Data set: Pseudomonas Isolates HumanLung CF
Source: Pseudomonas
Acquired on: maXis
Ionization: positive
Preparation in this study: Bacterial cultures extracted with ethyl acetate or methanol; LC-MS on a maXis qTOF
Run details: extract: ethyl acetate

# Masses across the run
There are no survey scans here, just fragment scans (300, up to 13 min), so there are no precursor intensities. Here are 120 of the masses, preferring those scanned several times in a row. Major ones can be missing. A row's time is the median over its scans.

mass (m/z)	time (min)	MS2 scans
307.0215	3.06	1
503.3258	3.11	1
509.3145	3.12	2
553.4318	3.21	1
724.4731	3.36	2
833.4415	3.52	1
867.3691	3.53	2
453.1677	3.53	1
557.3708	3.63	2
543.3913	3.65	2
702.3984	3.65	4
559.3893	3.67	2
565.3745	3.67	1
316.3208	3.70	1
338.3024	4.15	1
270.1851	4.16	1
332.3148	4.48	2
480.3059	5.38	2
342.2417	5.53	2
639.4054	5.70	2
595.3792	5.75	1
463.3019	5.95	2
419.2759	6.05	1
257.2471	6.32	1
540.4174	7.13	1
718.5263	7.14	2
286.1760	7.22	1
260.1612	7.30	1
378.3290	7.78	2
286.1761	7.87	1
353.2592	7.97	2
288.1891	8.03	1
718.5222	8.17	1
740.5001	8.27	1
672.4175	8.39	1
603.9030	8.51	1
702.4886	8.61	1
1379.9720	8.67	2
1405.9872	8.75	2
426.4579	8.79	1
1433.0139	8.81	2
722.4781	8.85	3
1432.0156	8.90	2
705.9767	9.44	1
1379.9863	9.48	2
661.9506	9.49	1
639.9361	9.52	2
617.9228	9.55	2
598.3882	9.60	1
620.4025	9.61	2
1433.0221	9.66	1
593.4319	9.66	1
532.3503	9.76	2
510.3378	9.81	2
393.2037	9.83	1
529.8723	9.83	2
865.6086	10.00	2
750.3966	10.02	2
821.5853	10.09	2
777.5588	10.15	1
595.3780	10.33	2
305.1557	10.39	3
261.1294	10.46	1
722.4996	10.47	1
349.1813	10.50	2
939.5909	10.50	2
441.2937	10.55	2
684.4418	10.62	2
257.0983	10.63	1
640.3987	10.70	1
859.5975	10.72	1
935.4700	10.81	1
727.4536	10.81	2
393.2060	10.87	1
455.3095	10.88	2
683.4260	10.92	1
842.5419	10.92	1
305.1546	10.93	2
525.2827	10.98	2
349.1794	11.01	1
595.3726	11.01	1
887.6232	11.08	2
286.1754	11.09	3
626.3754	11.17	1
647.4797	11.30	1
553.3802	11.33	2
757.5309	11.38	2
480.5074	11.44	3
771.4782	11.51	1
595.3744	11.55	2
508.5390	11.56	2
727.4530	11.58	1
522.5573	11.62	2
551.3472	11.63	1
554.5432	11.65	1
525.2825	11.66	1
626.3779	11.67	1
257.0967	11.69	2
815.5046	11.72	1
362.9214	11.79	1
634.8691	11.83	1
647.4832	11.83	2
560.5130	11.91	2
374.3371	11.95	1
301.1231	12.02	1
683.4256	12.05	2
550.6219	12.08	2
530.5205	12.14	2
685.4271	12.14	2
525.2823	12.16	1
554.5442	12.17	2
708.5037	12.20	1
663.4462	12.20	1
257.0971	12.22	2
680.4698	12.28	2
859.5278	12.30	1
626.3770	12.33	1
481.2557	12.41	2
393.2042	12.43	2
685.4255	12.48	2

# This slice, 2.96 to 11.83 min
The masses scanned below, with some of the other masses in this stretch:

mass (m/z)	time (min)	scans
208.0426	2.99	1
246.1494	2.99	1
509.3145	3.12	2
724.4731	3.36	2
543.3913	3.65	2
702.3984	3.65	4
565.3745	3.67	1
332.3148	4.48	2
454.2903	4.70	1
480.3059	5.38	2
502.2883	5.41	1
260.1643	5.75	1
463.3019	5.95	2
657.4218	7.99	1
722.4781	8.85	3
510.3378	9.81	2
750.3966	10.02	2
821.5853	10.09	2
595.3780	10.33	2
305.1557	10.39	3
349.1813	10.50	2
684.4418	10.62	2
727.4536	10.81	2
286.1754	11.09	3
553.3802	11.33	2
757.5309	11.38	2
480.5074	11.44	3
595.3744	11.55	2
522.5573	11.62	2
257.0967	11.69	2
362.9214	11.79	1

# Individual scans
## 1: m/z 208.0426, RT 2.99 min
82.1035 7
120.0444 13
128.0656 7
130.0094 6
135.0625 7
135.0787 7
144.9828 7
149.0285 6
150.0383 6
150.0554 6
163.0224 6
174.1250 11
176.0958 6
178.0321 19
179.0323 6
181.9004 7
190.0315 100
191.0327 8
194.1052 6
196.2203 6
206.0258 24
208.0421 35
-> Best ion formula, uncertain: C10H10NO2S+. Confidence 0.54.
Assigned peaks:
  120.0444 C7H6NO+
  150.0554 C8H8NO2+
  178.0321 C9H8NOS+
  190.0315 C10H8NOS+
  208.0421 precursor

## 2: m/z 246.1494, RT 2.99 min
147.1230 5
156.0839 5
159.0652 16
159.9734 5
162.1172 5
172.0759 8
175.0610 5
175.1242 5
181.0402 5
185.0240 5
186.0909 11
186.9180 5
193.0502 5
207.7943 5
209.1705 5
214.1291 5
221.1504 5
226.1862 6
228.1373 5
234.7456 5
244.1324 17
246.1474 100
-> Best ion formula, uncertain: C15H20NO2+.

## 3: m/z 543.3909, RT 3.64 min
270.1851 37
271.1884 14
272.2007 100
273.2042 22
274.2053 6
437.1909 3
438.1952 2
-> Best ion formula, uncertain: C36H51N2O2+. Confidence 0.76.
Assigned peaks:
  270.1851 C18H24NO+
  272.2007 C18H26NO+

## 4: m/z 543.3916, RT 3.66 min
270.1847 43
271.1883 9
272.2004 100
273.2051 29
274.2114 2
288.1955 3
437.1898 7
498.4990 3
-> Best ion formula, uncertain: C36H51N2O2+. Confidence 0.87.
Assigned peaks:
  270.1847 C18H24NO+
  272.2004 C18H26NO+

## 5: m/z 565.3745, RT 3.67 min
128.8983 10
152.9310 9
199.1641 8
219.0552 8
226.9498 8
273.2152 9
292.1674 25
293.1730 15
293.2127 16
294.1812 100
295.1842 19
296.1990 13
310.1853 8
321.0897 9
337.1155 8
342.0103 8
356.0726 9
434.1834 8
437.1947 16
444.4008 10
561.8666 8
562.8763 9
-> Best ion formula, uncertain: C36H50N2NaO2+. Another ion of the same compound would help confirm this.

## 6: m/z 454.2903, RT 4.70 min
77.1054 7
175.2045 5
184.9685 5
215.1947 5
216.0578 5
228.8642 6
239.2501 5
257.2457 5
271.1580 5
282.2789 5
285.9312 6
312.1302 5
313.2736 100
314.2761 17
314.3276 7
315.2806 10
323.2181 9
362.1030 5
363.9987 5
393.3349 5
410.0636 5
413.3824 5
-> Best ion formula, uncertain: C21H45NO7P+. Confidence 0.84.
Assigned peaks:
  282.2789 C18H36NO+
  313.2736 C19H37O3+

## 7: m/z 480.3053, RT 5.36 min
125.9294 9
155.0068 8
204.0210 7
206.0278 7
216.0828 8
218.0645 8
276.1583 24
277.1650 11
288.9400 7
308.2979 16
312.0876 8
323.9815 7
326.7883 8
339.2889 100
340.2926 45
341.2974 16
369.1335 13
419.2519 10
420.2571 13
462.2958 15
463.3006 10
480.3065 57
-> Probably LPE 18:1, C23H46NO7P, as [M+H]+.

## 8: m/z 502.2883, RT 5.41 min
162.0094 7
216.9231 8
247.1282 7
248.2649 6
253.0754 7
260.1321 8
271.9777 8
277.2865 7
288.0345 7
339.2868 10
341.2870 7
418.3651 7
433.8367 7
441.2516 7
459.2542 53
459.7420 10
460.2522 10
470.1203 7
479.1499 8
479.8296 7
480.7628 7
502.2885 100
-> Elutes with scan 7, and the two masses fit one molecule, C23H46NO7P, as [M+H]+ there and [M+Na]+ here. That would make the ion C23H46NNaO7P+.

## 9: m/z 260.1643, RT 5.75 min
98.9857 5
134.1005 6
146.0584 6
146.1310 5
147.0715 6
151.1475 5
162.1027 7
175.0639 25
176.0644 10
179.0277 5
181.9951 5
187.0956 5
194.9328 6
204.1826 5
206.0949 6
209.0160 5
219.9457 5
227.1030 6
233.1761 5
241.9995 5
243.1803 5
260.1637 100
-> Best ion formula, uncertain: C16H22NO2+.

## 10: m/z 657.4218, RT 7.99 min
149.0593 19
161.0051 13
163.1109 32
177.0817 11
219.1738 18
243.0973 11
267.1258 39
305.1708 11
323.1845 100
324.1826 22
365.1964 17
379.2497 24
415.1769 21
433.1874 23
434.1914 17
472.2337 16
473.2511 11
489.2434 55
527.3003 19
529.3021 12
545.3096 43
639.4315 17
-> Best ion formula, uncertain: C31H57N6O9+. The call may need more than this one scan. Confidence 0.71.
Assigned peaks:
  149.0593 C9H9O2+
  163.1109 C11H15O+
  219.1738 C15H23O+
  243.0973 C10H15N2O5+
  267.1258 C17H17NO2+•
  323.1845 C18H27O5+
  324.1826 C18H22N5O+
  365.1964 C20H29O6+
  379.2497 C22H35O5+
  473.2511 C22H37N2O9+
  489.2434 C20H35N5O9+•
  527.3003 C29H41N3O6+•
  529.3021 C28H41N4O6+
  545.3096 C29H43N3O7+•

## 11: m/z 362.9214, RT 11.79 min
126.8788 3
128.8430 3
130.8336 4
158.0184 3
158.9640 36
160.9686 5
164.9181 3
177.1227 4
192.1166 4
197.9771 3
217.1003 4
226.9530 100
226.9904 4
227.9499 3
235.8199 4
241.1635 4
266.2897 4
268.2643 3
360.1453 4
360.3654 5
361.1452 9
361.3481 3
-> Reads as inorganic or metal-containing ion. Confidence 0.80.

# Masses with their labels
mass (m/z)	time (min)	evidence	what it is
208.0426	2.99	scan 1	tentatively C10H10NO2S+
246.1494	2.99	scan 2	tentatively C15H20NO2+
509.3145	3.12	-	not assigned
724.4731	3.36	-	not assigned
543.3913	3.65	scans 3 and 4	tentatively C36H51N2O2+
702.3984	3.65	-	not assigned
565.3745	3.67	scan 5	tentatively C36H50N2NaO2+
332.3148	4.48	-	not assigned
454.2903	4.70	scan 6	tentatively C21H45NO7P+
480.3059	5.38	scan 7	likely LPE 18:1, C23H46NO7P [M+H]+
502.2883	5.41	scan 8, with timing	probably [M+Na]+ of the molecule that gives 480.3059 (likely LPE 18:1)
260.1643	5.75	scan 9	tentatively C16H22NO2+
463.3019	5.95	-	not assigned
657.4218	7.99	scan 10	tentatively C31H57N6O9+
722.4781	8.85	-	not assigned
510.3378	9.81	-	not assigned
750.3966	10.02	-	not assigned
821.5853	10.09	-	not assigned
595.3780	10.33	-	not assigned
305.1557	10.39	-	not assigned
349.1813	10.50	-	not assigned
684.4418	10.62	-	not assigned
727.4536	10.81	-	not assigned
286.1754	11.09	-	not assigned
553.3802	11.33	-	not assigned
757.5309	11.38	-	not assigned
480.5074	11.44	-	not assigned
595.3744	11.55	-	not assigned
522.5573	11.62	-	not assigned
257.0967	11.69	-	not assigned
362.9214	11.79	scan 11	probably an inorganic or metal-containing ion

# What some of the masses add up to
- At 5.38 min, 2 masses probably come from one molecule, likely LPE 18:1 (C23H46NO7P): 480.3059 [M+H]+ and 502.2883 [M+Na]+.